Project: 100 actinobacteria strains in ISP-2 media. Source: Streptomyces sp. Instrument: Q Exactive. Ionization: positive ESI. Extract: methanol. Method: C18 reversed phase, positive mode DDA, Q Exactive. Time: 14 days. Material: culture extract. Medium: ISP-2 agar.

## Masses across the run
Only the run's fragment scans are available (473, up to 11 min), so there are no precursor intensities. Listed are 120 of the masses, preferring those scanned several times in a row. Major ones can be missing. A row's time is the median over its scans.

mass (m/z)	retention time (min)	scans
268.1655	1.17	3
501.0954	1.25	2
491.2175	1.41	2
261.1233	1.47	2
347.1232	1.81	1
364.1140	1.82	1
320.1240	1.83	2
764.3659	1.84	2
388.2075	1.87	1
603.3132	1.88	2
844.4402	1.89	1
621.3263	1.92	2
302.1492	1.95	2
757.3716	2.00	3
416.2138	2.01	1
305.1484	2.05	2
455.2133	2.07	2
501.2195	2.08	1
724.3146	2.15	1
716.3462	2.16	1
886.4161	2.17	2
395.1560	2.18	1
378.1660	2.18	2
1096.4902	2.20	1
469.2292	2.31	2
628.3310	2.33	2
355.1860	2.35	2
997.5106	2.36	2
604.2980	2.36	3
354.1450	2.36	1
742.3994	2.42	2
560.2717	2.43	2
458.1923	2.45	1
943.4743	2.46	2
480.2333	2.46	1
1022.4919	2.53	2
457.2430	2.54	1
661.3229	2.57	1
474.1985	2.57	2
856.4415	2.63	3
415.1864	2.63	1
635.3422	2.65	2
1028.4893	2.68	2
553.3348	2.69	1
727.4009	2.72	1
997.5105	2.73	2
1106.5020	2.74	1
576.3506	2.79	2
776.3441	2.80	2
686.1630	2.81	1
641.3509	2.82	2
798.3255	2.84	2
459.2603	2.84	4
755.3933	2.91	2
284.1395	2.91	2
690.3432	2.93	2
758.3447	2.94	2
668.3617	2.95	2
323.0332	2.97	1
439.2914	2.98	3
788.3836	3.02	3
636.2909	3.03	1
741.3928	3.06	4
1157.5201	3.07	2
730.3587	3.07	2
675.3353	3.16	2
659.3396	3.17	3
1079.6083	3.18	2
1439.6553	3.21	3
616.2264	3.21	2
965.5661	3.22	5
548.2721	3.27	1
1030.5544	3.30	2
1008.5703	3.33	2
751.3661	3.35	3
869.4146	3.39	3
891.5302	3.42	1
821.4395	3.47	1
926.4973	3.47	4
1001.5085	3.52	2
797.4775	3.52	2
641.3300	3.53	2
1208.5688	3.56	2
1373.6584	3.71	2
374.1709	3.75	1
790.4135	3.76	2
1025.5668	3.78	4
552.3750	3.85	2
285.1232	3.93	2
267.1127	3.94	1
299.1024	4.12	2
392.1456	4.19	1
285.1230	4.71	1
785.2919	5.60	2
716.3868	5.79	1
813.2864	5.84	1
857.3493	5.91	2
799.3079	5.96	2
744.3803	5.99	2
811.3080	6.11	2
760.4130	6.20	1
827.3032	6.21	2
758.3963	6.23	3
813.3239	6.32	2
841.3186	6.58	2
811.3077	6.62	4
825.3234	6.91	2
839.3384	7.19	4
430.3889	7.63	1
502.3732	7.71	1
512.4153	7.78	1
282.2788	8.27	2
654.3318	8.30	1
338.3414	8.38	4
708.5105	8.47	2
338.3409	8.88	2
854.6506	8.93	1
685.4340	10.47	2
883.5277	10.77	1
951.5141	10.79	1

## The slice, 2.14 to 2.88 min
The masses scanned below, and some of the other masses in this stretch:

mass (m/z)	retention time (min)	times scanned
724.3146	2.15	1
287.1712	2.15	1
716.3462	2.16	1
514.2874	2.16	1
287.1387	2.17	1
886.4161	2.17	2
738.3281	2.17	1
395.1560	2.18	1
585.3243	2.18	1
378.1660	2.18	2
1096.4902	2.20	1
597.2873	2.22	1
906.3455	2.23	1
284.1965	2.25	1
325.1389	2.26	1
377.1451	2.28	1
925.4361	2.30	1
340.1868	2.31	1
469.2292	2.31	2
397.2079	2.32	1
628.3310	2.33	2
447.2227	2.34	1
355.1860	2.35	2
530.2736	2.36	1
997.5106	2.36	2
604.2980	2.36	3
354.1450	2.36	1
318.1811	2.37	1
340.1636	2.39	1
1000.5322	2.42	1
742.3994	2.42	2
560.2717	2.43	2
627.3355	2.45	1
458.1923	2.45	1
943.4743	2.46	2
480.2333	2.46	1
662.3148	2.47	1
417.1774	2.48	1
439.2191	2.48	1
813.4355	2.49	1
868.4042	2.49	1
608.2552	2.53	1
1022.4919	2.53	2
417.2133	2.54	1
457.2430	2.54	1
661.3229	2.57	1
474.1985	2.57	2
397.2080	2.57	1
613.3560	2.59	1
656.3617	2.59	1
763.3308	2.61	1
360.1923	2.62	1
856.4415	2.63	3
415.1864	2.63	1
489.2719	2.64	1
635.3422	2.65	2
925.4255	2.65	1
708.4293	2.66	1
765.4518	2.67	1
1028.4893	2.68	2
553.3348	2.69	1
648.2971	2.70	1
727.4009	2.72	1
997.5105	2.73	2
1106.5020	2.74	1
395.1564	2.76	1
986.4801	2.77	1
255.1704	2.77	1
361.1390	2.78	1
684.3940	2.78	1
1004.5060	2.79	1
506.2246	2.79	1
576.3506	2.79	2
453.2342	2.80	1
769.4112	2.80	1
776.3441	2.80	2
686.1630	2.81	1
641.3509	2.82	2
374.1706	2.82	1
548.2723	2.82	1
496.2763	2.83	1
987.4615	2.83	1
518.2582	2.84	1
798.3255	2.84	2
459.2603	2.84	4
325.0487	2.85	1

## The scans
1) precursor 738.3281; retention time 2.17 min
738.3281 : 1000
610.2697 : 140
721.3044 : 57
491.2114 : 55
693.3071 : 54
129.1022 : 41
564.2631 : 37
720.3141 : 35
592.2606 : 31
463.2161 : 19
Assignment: Likely formula C30H49N7O13 ([M+Na]+, ion C30H49N7NaO13+). Confidence 0.80.
Peak assignments:
738.3281 = precursor
721.3044 = C30H46N6NaO13+ loss of NH3
720.3141 = C30H47N7NaO12+ loss of H2O
693.3071 = C29H46N6NaO12+ loss of CH3NO
129.1022 = C6H13N2O+

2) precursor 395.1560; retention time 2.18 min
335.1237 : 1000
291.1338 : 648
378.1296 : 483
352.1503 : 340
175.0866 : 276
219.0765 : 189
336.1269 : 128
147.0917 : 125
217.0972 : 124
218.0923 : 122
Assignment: Likely formula C17H22N4O7 ([M+H]+, ion C17H23N4O7+). Confidence 0.93.
Ranked candidates for C17H22N4O7 [M+H]+:
Cc1cc2nc(C(=O)NC(N)=O)c(=O)n(CC(O)C(O)C(O)CO)c2cc1C (in silico) (0.11)
something else (0.89)
Peak assignments:
378.1296 = C17H20N3O7+ loss of NH3
352.1503 = C16H22N3O6+ loss of HNCO
335.1237 = C16H19N2O6+ loss of CH4N2O
291.1338 = C15H19N2O4+
219.0765 = C11H11N2O3+
218.0923 = C11H12N3O2+
217.0972 = C12H13N2O2+
175.0866 = C10H11N2O+
147.0917 = C9H11N2+

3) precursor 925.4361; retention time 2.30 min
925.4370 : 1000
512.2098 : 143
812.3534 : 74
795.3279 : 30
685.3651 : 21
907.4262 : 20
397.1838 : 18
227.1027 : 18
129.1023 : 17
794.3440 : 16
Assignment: Neutral losses: H2O to 907.4262. Small ions: 129.1023 C6H13N2O+.

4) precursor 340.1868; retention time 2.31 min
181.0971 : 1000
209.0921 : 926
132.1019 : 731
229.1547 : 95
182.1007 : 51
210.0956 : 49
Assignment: Likely formula C16H25N3O5 ([M+H]+, ion C16H26N3O5+). Confidence 0.93.
Ranked candidates for C16H25N3O5 [M+H]+:
CCC(C)C(NC(=O)C1CCCN1C(=O)C1CCC(=O)N1)C(=O)O (in silico) (0.07)
CC(C)CC(NC(=O)C1CCCN1C(=O)C1CCC(=O)N1)C(=O)O (in silico) (0.04)
something else (0.89)
Peak assignments:
229.1547 = C11H21N2O3+
209.0921 = C10H13N2O3+
181.0971 = C9H13N2O2+
132.1019 = C6H14NO2+

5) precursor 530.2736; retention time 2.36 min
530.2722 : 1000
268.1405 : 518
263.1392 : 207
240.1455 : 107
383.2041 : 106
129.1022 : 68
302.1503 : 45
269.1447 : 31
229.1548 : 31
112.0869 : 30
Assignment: Likely formula C25H35N7O6 ([M+H]+, ion C25H36N7O6+). Confidence 0.78.
Ranked candidates for C25H35N7O6 [M+H]+:
N=C(N)NCCCC(NC(=O)C1CCC(=O)N1)C(=O)N1CCCC1C(=O)NC(Cc1ccccc1)C(=O)O (in silico) (0.18)
something else (0.82)
Peak assignments:
530.2722 = precursor
383.2041 = C16H27N6O5+
302.1503 = C16H20N3O3+
268.1405 = C11H18N5O3+
263.1392 = C14H19N2O3+
229.1548 = C11H21N2O3+
129.1022 = C6H13N2O+
112.0869 = C5H10N3+

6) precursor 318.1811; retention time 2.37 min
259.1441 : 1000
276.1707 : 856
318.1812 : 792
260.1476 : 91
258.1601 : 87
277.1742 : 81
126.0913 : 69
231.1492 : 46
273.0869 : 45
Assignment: Likely formula C17H23N3O3 ([M+H]+, ion C17H24N3O3+). Confidence 0.98. Likely class: Carboxylic acids and derivatives.
Ranked candidates for C17H23N3O3 [M+H]+:
CC(=O)NCCCCC1NC(=O)C(Cc2ccccc2)NC1=O (in silico) (0.17)
something else (0.83)
Peak assignments:
318.1812 = precursor
276.1707 = C15H22N3O2+ loss of C2H2O
259.1441 = C15H19N2O2+ loss of C2H5NO
258.1601 = C15H20N3O+ loss of C2H4O2
231.1492 = C14H19N2O+ loss of C3H5NO2
126.0913 = C7H12NO+

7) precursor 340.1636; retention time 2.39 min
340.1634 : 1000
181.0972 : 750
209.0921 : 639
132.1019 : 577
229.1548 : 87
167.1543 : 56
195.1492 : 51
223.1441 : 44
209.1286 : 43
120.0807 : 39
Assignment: Appears at about the same time as scan 6, and the two masses fit one molecule, C17H23N3O3, as [M+H]+ there and [M+Na]+ here. Without that clue: Small ions: 167.1543 C10H19N2+, 132.1019 C6H14NO2+, 120.0807 C8H10N+.

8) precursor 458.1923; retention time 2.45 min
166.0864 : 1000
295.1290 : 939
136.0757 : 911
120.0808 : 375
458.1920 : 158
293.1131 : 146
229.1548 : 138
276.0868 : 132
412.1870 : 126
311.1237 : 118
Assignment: Likely formula C23H27N3O7 ([M+H]+, ion C23H28N3O7+). Confidence 1.00. Likely class: Carboxylic acids and derivatives.
Ranked candidates for C23H27N3O7 [M+H]+:
NC(Cc1ccc(O)cc1)C(=O)NC(CCC(=O)NC(Cc1ccccc1)C(=O)O)C(=O)O (in silico) (0.16)
something else (0.84)
Peak assignments:
458.1920 = precursor
412.1870 = C22H26N3O5+ loss of CH2O2
311.1237 = C14H19N2O6+
295.1290 = C14H19N2O5+
293.1131 = C14H17N2O5+
276.0868 = C14H14NO5+
229.1548 = C11H21N2O3+
166.0864 = C9H12NO2+
136.0757 = C8H10NO+
120.0808 = C8H10N+

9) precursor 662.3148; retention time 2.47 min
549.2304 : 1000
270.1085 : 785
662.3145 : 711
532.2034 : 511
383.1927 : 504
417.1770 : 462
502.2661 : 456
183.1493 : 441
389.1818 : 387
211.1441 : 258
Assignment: Likely formula C30H43N7O10 ([M+H]+, ion C30H44N7O10+). Confidence 0.79.
Peak assignments:
662.3145 = precursor
549.2304 = C24H33N6O9+
532.2034 = C24H30N5O9+
211.1441 = C11H19N2O2+
183.1493 = C10H19N2O+

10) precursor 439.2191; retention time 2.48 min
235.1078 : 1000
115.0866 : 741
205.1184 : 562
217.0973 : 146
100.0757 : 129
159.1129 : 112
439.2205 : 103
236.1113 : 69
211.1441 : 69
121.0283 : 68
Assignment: Formula candidates: C20H31N4O7+ 0.89. Top candidate: [M+H]+ of C20H30N4O7. If C20H31N4O7+: assigned ions: 235.1078 C12H15N2O3+, 217.0973 C12H13N2O2+, 211.1441 C11H19N2O2+, 205.1184 C8H17N2O4+, 159.1129 C7H15N2O2+, 121.0283 C7H5O2+, 115.0866 C5H11N2O+, 100.0757 C5H10NO+.

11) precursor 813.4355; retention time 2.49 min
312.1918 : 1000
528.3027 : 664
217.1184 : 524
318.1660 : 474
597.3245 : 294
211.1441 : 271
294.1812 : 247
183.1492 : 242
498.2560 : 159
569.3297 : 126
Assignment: Likely formula C36H60N8O13 ([M+H]+, ion C36H61N8O13+). Confidence 0.93.
Peak assignments:
294.1812 = C15H24N3O3+
217.1184 = C9H17N2O4+
211.1441 = C11H19N2O2+
183.1492 = C10H19N2O+

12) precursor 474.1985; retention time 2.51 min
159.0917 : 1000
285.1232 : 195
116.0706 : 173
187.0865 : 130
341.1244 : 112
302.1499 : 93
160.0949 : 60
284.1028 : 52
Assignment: Likely formula C22H27N5O7 ([M+H]+, ion C22H28N5O7+). Confidence 1.00. Likely class: Carboxylic acids and derivatives.
Ranked candidates for C22H27N5O7 [M+H]+:
NCC(=O)NC(CC(=O)O)C(=O)NC(Cc1c[nH]c2ccccc12)C(=O)N1CCCC1C(=O)O (in silico) (0.22)
something else (0.78)
Peak assignments:
341.1244 = C17H17N4O4+
302.1499 = C16H20N3O3+
285.1232 = C16H17N2O3+
284.1028 = C15H14N3O3+
187.0865 = C11H11N2O+
159.0917 = C10H11N2+
116.0706 = C5H10NO2+

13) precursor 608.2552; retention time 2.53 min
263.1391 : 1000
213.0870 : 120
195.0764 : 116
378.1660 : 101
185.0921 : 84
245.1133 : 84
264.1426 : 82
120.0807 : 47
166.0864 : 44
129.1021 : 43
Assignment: Likely formula C27H37N5O11 ([M+H]+, ion C27H38N5O11+). Confidence 0.98. Likely class: Polypeptides.
Ranked candidates for C27H37N5O11 [M+H]+:
CC(O)C(NC(=O)C(N)CCC(=O)O)C(=O)NC(CC(=O)O)C(=O)N1CCCC1C(=O)NC(Cc1ccccc1)C(=O)O (in silico) (0.14)
something else (0.86)
Peak assignments:
378.1660 = C18H24N3O6+
263.1391 = C14H19N2O3+
245.1133 = C10H17N2O5+
213.0870 = C9H13N2O4+
195.0764 = C9H11N2O3+
185.0921 = C8H13N2O3+
166.0864 = C9H12NO2+
129.1021 = C6H13N2O+
120.0807 = C8H10N+

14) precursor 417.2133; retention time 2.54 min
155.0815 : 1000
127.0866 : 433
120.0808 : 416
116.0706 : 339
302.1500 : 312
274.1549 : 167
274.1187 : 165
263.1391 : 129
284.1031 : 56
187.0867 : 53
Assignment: Likely formula C21H28N4O5 ([M+H]+, ion C21H29N4O5+). Confidence 1.00. Likely class: Polypeptides.
Ranked candidates for C21H28N4O5 [M+H]+:
NCC(=O)N1CCCC1C(=O)NC(Cc1ccccc1)C(=O)N1CCCC1C(=O)O (in silico) (0.16)
something else (0.84)
Peak assignments:
302.1500 = C16H20N3O3+
284.1031 = C15H14N3O3+
274.1549 = C15H20N3O2+
274.1187 = C14H16N3O3+
263.1391 = C14H19N2O3+
187.0867 = C11H11N2O+
155.0815 = C7H11N2O2+
127.0866 = C6H11N2O+
120.0808 = C8H10N+
116.0706 = C5H10NO2+

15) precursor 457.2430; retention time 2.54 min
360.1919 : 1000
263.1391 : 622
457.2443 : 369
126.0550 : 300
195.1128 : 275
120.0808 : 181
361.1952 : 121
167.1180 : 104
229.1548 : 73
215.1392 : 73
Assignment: Likely formula C24H32N4O5 ([M+H]+, ion C24H33N4O5+). Confidence 0.96. Likely class: Polypeptides.
Ranked candidates for C24H32N4O5 [M+H]+:
O=C(O)C(Cc1ccccc1)NC(=O)C1CCCN1C(=O)C1CCCN1C(=O)C1CCCN1 (in silico) (0.21)
something else (0.79)
Peak assignments:
457.2443 = precursor
360.1919 = C19H26N3O4+ loss of C5H7NO
263.1391 = C14H19N2O3+
229.1548 = C11H21N2O3+
215.1392 = C10H19N2O3+
195.1128 = C10H15N2O2+
167.1180 = C9H15N2O+
126.0550 = C6H8NO2+
120.0808 = C8H10N+

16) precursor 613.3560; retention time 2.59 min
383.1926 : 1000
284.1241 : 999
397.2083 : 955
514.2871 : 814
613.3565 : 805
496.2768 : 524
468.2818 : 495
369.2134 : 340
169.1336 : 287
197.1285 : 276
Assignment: Likely formula C28H48N6O9 ([M+H]+, ion C28H49N6O9+). Confidence 0.93.
Peak assignments:
613.3565 = precursor
514.2871 = C23H40N5O8+ loss of C5H9NO
496.2768 = C23H38N5O7+
468.2818 = C22H38N5O6+
397.2083 = C18H29N4O6+
383.1926 = C17H27N4O6+
284.1241 = C12H18N3O5+
197.1285 = C10H17N2O2+
169.1336 = C9H17N2O+

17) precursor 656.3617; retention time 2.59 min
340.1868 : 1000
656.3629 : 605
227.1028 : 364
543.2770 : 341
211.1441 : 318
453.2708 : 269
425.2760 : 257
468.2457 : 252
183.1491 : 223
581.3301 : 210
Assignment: Likely formula C29H49N7O10 ([M+H]+, ion C29H50N7O10+). Confidence 0.91.
Peak assignments:
656.3629 = precursor
581.3301 = C27H45N6O8+ loss of C2H5NO2
543.2770 = C23H39N6O9+
468.2457 = C21H34N5O7+
211.1441 = C11H19N2O2+
183.1491 = C10H19N2O+

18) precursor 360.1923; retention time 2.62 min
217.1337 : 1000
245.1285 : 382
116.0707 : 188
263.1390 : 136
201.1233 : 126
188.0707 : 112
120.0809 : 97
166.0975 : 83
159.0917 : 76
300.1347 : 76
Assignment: Ion formula C19H26N3O4+; adduct and structure open. Confidence 1.00. Likely class: Polypeptides. May be an in-source fragment.
Peak assignments:
300.1347 = C16H18N3O3+ loss of C3H8O
263.1390 = C14H19N2O3+ loss of C5H7NO
245.1285 = C14H17N2O2+
217.1337 = C13H17N2O+
201.1233 = C9H17N2O3+
188.0707 = C11H10NO2+
166.0975 = C8H12N3O+
159.0917 = C10H11N2+
120.0809 = C8H10N+
116.0707 = C5H10NO2+

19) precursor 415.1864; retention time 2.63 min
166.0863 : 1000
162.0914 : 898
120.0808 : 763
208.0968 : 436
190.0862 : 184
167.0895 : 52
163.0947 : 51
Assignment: Ion formula C22H27N2O6+; adduct and structure open. Confidence 0.98.
Peak assignments:
208.0968 = C11H14NO3+
190.0862 = C11H12NO2+
166.0863 = C9H12NO2+
162.0914 = C10H12NO+
120.0808 = C8H10N+

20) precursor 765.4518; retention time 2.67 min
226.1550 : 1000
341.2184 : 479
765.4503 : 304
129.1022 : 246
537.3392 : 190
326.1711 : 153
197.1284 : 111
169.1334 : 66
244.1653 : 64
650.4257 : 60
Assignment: Likely formula C36H60N8O10 ([M+H]+, ion C36H61N8O10+). Confidence 0.97. Likely class: Carboxylic acids and derivatives.
Peak assignments:
765.4503 = precursor
650.4257 = C32H56N7O7+
244.1653 = C11H22N3O3+
226.1550 = C11H20N3O2+
197.1284 = C10H17N2O2+
169.1334 = C9H17N2O+
129.1022 = C6H13N2O+

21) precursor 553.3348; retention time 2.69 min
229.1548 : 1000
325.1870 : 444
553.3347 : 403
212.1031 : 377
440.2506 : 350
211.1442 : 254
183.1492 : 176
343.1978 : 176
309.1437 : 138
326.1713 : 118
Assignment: Likely formula C26H44N6O7 ([M+H]+, ion C26H45N6O7+). Confidence 0.94.
Peak assignments:
553.3347 = precursor
440.2506 = C20H34N5O6+
343.1978 = C15H27N4O5+
326.1713 = C15H24N3O5+
325.1870 = C15H25N4O4+
309.1437 = C15H21N2O5+
229.1548 = C11H21N2O3+
212.1031 = C9H14N3O3+
211.1442 = C11H19N2O2+
183.1492 = C10H19N2O+

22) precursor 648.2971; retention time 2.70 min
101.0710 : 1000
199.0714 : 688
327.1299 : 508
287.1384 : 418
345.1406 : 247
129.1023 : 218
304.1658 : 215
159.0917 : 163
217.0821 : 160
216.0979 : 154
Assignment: Likely formula C29H41N7O10 ([M+H]+, ion C29H42N7O10+). A better scan would help confirm this. Confidence 0.76.
Peak assignments:
304.1658 = C16H22N3O3+
287.1384 = C16H19N2O3+
216.0979 = C8H14N3O4+
199.0714 = C8H11N2O4+
159.0917 = C10H11N2+
129.1023 = C6H13N2O+
101.0710 = C4H9N2O+

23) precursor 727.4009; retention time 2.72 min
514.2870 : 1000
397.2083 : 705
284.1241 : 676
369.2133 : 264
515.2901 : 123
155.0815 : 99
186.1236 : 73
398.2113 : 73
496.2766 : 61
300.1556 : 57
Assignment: Likely formula C32H54N8O11 ([M+H]+, ion C32H55N8O11+). Confidence 0.93. Likely class: Carboxylic acids and derivatives.
Ranked candidates for C32H54N8O11 [M+H]+:
CCC(C)C(NC(=O)C(CCC(=O)O)NC(=O)CNC(=O)C1CCCN1C(=O)C(NC(=O)C(N)CC(N)=O)C(C)C)C(=O)NC(C(=O)O)C(C)C (in silico) (0.08)
CC(C)CC(NC(=O)C(CCC(=O)O)NC(=O)CNC(=O)C1CCCN1C(=O)C(NC(=O)C(N)CC(N)=O)C(C)C)C(=O)NC(C(=O)O)C(C)C (in silico) (0.03)
something else (0.89)
Peak assignments:
514.2870 = C23H40N5O8+
186.1236 = C8H16N3O2+
155.0815 = C7H11N2O2+

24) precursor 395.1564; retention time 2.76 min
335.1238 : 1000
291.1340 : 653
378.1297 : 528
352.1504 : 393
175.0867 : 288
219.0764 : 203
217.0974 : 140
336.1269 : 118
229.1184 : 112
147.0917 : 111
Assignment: Likely formula C17H22N4O7 ([M+H]+, ion C17H23N4O7+). Confidence 0.92.
Ranked candidates for C17H22N4O7 [M+H]+:
Cc1cc2nc(C(=O)NC(N)=O)c(=O)n(CC(O)C(O)C(O)CO)c2cc1C (in silico) (0.11)
something else (0.89)
Peak assignments:
378.1297 = C17H20N3O7+ loss of NH3
352.1504 = C16H22N3O6+ loss of HNCO
335.1238 = C16H19N2O6+ loss of CH4N2O
291.1340 = C15H19N2O4+
229.1184 = C10H17N2O4+
219.0764 = C11H11N2O3+
217.0974 = C12H13N2O2+
175.0867 = C10H11N2O+
147.0917 = C9H11N2+

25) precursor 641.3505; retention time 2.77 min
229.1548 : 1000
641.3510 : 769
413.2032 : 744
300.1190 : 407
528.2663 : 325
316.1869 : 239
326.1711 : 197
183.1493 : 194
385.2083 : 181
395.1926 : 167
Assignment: Likely formula C29H48N6O10 ([M+H]+, ion C29H49N6O10+). Confidence 0.94.
Peak assignments:
641.3510 = precursor
528.2663 = C23H38N5O9+
413.2032 = C18H29N4O7+
326.1711 = C15H24N3O5+
316.1869 = C14H26N3O5+
300.1190 = C12H18N3O6+
229.1548 = C11H21N2O3+
183.1493 = C10H19N2O+

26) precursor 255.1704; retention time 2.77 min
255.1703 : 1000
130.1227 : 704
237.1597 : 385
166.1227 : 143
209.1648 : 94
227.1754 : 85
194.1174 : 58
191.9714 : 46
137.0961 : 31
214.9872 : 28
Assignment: Likely formula C13H22N2O3 ([M+H]+, ion C13H23N2O3+). Confidence 0.76.
Peak assignments:
255.1703 = precursor
237.1597 = C13H21N2O2+ loss of H2O
227.1754 = C12H23N2O2+ loss of CO
209.1648 = C12H21N2O+ loss of CH2O2
194.1174 = C11H16NO2+ loss of C2H7NO
166.1227 = C10H16NO+ loss of C3H7NO2
137.0961 = C9H13O+
130.1227 = C7H16NO+

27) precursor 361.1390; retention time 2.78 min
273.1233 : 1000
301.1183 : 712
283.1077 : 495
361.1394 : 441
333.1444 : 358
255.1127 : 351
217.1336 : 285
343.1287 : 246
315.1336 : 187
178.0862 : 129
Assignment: Likely formula C18H20N2O6 ([M+H]+, ion C18H21N2O6+). Confidence 0.84.
Peak assignments:
361.1394 = precursor
343.1287 = C18H19N2O5+ loss of H2O
333.1444 = C17H21N2O5+ loss of CO
315.1336 = C17H19N2O4+ loss of CH2O2
301.1183 = C16H17N2O4+ loss of C2H4O2
283.1077 = C16H15N2O3+ loss of C2H6O3
273.1233 = C15H17N2O3+ loss of C3H4O3
255.1127 = C15H15N2O2+
217.1336 = C13H17N2O+
178.0862 = C10H12NO2+

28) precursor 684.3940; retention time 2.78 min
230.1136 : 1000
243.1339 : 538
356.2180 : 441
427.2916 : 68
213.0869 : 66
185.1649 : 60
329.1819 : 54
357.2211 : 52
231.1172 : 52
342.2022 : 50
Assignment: Likely formula C31H53N7O10 ([M+H]+, ion C31H54N7O10+). Confidence 0.93. Likely class: Carboxylic acids and derivatives.
Peak assignments:
230.1136 = C9H16N3O4+
213.0869 = C9H13N2O4+
185.1649 = C10H21N2O+

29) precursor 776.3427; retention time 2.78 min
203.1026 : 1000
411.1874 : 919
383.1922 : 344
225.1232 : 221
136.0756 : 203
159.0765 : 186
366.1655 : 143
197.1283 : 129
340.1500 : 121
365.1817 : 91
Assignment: Likely formula C35H49N7O13 ([M+H]+, ion C35H50N7O13+). Confidence 0.92. Likely class: Polypeptides.
Ranked candidates for C35H49N7O13 [M+H]+:
CC(C)CC(NC(=O)C1CCC(=O)N1)C(=O)NC(CC(=O)O)C(=O)NC(C)C(=O)NC(Cc1ccc(O)cc1)C(=O)N1CCCC1C(=O)NC(CO)C(=O)O (in silico) (0.10)
something else (0.90)
Peak assignments:
225.1232 = C11H17N2O3+
203.1026 = C8H15N2O4+
197.1283 = C10H17N2O2+
159.0765 = C6H11N2O3+
136.0756 = C8H10NO+

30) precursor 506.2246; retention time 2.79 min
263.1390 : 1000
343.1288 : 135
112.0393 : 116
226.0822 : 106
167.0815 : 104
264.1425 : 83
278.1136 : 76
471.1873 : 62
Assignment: Likely formula C23H31N5O8 ([M+H]+, ion C23H32N5O8+). Confidence 0.96.
Ranked candidates for C23H31N5O8 [M+H]+:
CC(=O)NC(CO)C(=O)NC(CC(N)=O)C(=O)N1CCCC1C(=O)NC(Cc1ccccc1)C(=O)O (in silico) (0.16)
something else (0.84)
Peak assignments:
471.1873 = C23H27N4O7+ loss of H2O + NH3
343.1288 = C18H19N2O5+
278.1136 = C13H16N3O4+
263.1390 = C14H19N2O3+
226.0822 = C9H12N3O4+
167.0815 = C8H11N2O2+
112.0393 = C5H6NO2+

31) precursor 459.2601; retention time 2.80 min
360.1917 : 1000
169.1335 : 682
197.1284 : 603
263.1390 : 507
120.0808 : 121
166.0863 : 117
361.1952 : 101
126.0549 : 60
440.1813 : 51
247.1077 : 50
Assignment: Likely formula C24H34N4O5 ([M+H]+, ion C24H35N4O5+). Confidence 0.98.
Ranked candidates for C24H34N4O5 [M+H]+:
CC(C)C(N)C(=O)N1CCCC1C(=O)N1CCCC1C(=O)NC(Cc1ccccc1)C(=O)O (in silico) (0.23)
something else (0.77)
Peak assignments:
360.1917 = C19H26N3O4+ loss of C5H9NO
263.1390 = C14H19N2O3+
247.1077 = C13H15N2O3+
197.1284 = C10H17N2O2+
169.1335 = C9H17N2O+
166.0863 = C9H12NO2+
126.0549 = C6H8NO2+
120.0808 = C8H10N+

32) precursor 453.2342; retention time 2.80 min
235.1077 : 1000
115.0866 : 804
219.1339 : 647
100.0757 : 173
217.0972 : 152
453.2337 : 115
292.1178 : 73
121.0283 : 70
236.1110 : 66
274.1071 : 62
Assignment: Likely formula C21H32N4O7 ([M+H]+, ion C21H33N4O7+). Confidence 0.97.
Peak assignments:
453.2337 = precursor
292.1178 = C15H18NO5+
274.1071 = C15H16NO4+
235.1077 = C12H15N2O3+
219.1339 = C9H19N2O4+
217.0972 = C12H13N2O2+
121.0283 = C7H5O2+
115.0866 = C5H11N2O+
100.0757 = C5H10NO+

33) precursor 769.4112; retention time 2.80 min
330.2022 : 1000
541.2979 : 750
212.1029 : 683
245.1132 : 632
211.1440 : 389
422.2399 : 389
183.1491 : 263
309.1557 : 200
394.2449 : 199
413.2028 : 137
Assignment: Likely formula C34H56N8O12 ([M+H]+, ion C34H57N8O12+). Confidence 0.93.
Peak assignments:
212.1029 = C9H14N3O3+
211.1440 = C11H19N2O2+
183.1491 = C10H19N2O+

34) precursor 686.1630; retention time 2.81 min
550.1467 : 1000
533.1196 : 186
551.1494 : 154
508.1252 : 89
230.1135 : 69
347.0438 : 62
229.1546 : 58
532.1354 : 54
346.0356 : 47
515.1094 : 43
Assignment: Formula only (level 4): ion C20H37N3O21P+; adduct uncertain.
Peak assignments:
230.1135 = C9H16N3O4+
229.1546 = C11H21N2O3+

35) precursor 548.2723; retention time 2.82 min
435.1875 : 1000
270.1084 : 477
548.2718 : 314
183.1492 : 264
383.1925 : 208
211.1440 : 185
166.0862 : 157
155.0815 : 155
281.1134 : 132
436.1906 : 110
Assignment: Likely formula C26H37N5O8 ([M+H]+, ion C26H38N5O8+). Confidence 1.00.
Peak assignments:
548.2718 = precursor
435.1875 = C20H27N4O7+
383.1925 = C17H27N4O6+
281.1134 = C13H17N2O5+
270.1084 = C11H16N3O5+
211.1440 = C11H19N2O2+
183.1492 = C10H19N2O+
166.0862 = C9H12NO2+
155.0815 = C7H11N2O2+

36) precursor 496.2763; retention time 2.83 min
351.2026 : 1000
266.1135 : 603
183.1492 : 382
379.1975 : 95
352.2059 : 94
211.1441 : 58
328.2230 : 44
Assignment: Likely formula C23H37N5O7 ([M+H]+, ion C23H38N5O7+). Confidence 0.99.
Ranked candidates for C23H37N5O7 [M+H]+:
CCC(C)C(NC(=O)C1CCCN1C(=O)CNC(=O)C1CCC(=O)N1)C(=O)NC(C(=O)O)C(C)C (in silico) (0.15)
CC(C)CC(NC(=O)C1CCCN1C(=O)CNC(=O)C1CCC(=O)N1)C(=O)NC(C(=O)O)C(C)C (in silico) (0.04)
something else (0.81)
Peak assignments:
379.1975 = C18H27N4O5+
351.2026 = C17H27N4O4+
328.2230 = C16H30N3O4+
266.1135 = C12H16N3O4+
211.1441 = C11H19N2O2+
183.1492 = C10H19N2O+

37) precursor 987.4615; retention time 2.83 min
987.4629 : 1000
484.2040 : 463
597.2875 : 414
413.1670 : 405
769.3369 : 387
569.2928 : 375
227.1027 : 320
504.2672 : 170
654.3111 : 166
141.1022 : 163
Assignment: No confident match or formula.

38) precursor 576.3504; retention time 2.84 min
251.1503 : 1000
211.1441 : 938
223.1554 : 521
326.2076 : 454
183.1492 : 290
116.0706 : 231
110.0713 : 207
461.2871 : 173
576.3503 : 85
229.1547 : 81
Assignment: Likely formula C28H45N7O6 ([M+H]+, ion C28H46N7O6+). Confidence 1.00.
Ranked candidates for C28H45N7O6 [M+H]+:
CC(C)CC(NC(=O)C1CCCN1C(=O)C(CC(C)C)NC(=O)C(N)Cc1cnc[nH]1)C(=O)N1CCCC1C(=O)O (0.13)
CCC(C)C(NC(=O)C1CCCN1C(=O)C(NC(=O)C(N)Cc1cnc[nH]1)C(C)CC)C(=O)N1CCCC1C(=O)O (in silico) (0.04)
CCC(C)C(NC(=O)C(N)Cc1cnc[nH]1)C(=O)N1CCCC1C(=O)NC(CC(C)C)C(=O)N1CCCC1C(=O)O (in silico) (0.03)
something else (0.80)
Peak assignments:
576.3503 = precursor
461.2871 = C23H37N6O4+
229.1547 = C11H21N2O3+
223.1554 = C11H19N4O+
211.1441 = C11H19N2O2+
183.1492 = C10H19N2O+
116.0706 = C5H10NO2+
110.0713 = C5H8N3+

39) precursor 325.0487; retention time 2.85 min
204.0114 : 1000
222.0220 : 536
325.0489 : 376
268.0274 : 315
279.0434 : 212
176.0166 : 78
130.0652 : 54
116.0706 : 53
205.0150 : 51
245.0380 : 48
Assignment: Likely formula C13H12N2O6S ([M+H]+, ion C13H13N2O6S+). Confidence 0.95. Likely class: Carboxylic acids and derivatives.
Peak assignments:
325.0489 = precursor
279.0434 = C12H11N2O4S+ loss of CH2O2
268.0274 = C11H10NO5S+ loss of C2H3NO
245.0380 = C12H9N2O2S+ loss of CH4O4
222.0220 = C10H8NO3S+
204.0114 = C10H6NO2S+
176.0166 = C9H6NOS+
130.0652 = C9H8N+

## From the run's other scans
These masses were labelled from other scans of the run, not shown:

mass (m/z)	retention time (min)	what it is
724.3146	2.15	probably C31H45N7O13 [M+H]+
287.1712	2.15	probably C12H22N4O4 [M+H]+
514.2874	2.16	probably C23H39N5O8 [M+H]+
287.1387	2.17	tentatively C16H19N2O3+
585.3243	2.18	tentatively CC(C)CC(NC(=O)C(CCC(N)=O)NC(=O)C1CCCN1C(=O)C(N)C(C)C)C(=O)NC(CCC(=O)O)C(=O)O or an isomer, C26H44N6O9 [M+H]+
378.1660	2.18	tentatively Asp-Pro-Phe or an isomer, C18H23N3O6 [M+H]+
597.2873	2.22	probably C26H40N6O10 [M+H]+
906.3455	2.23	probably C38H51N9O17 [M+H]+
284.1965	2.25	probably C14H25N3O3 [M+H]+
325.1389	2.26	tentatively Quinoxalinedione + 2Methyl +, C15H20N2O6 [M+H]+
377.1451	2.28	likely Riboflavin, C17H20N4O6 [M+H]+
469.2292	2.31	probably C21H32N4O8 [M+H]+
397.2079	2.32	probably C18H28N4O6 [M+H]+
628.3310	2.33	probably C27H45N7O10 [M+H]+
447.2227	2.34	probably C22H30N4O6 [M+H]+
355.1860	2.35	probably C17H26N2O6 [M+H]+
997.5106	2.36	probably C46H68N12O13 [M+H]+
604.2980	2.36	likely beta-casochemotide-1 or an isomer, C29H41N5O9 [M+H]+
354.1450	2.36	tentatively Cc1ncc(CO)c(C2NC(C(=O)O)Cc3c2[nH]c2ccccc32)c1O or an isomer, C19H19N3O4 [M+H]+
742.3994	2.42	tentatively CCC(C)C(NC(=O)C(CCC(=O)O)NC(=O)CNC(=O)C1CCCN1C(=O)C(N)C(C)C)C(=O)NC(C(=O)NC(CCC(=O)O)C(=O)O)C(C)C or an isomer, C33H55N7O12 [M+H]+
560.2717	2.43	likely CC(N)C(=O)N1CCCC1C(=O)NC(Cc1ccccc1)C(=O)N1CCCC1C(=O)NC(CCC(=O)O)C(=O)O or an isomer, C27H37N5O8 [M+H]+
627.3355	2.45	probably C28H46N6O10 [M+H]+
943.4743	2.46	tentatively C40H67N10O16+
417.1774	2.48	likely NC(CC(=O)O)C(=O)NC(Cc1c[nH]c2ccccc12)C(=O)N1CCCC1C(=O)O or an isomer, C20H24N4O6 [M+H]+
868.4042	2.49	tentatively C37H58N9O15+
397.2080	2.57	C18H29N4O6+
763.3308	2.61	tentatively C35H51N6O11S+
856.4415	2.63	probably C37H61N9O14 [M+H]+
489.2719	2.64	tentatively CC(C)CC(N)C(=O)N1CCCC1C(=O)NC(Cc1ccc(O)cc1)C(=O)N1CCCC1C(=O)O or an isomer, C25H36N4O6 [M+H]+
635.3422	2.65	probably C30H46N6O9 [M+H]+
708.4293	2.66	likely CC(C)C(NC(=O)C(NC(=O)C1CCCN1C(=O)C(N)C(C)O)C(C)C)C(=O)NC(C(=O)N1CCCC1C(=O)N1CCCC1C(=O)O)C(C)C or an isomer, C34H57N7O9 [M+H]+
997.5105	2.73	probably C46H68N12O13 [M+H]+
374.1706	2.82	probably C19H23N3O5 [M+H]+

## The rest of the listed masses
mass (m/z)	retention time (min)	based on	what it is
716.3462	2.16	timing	probably [M+H]+ of the molecule that gives 738.3281 (C30H49N7O13)
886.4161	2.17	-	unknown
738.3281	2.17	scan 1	probably C30H49N7O13 [M+Na]+
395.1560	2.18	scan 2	probably C17H22N4O7 [M+H]+
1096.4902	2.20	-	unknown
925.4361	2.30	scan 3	unknown
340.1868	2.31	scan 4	probably C16H25N3O5 [M+H]+
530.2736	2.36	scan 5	probably C25H35N7O6 [M+H]+
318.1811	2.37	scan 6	probably C17H23N3O3 [M+H]+
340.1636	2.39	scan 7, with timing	probably [M+Na]+ of the molecule that gives 318.1811 (C17H23N3O3)
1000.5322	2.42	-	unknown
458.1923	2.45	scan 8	probably C23H27N3O7 [M+H]+
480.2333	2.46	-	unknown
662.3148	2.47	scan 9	probably C30H43N7O10 [M+H]+
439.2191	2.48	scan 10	unknown
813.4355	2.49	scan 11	probably C36H60N8O13 [M+H]+
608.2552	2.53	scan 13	probably C27H37N5O11 [M+H]+
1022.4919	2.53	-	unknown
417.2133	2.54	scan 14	probably C21H28N4O5 [M+H]+
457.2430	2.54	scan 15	probably C24H32N4O5 [M+H]+
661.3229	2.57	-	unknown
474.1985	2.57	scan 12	probably C22H27N5O7 [M+H]+
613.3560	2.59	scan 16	probably C28H48N6O9 [M+H]+
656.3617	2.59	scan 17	probably C29H49N7O10 [M+H]+
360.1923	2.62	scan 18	C19H26N3O4+
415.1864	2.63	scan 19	C22H27N2O6+
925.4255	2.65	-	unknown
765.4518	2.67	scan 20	probably C36H60N8O10 [M+H]+
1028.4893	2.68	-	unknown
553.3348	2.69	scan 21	probably C26H44N6O7 [M+H]+
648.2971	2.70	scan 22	probably C29H41N7O10 [M+H]+
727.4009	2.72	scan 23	probably C32H54N8O11 [M+H]+
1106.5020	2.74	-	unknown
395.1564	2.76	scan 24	probably C17H22N4O7 [M+H]+
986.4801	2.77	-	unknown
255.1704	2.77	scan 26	probably C13H22N2O3 [M+H]+
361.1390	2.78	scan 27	probably C18H20N2O6 [M+H]+
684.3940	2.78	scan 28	probably C31H53N7O10 [M+H]+
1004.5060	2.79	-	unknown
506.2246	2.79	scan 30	probably C23H31N5O8 [M+H]+
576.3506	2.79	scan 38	probably C28H45N7O6 [M+H]+
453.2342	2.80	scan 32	probably C21H32N4O7 [M+H]+
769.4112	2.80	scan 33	probably C34H56N8O12 [M+H]+
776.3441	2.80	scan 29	probably C35H49N7O13 [M+H]+
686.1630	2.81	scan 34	C20H37N3O21P+
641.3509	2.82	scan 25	probably C29H48N6O10 [M+H]+
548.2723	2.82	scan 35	probably C26H37N5O8 [M+H]+
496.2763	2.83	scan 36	probably C23H37N5O7 [M+H]+
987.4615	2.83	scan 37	unknown
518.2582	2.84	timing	probably [M+Na]+ of the molecule that gives 496.2763 (C23H37N5O7)
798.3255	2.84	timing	probably [M+Na]+ of the molecule that gives 776.3441 (C35H49N7O13)
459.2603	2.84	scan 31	probably C24H34N4O5 [M+H]+
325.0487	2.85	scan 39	probably C13H12N2O6S [M+H]+

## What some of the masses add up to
- At 2.17 min, 2 masses probably come from one molecule, C30H49N7O13: 738.3281 [M+Na]+ and 716.3462 [M+H]+.
- At 2.37 min, 2 masses probably come from one molecule, C17H23N3O3: 318.1811 [M+H]+ and 340.1636 [M+Na]+.
- At 2.80 min, 2 masses probably come from one molecule, C35H49N7O13: 776.3441 [M+H]+ and 798.3255 [M+Na]+.
- At 2.83 min, 2 masses probably come from one molecule, C23H37N5O7: 496.2763 [M+H]+ and 518.2582 [M+Na]+.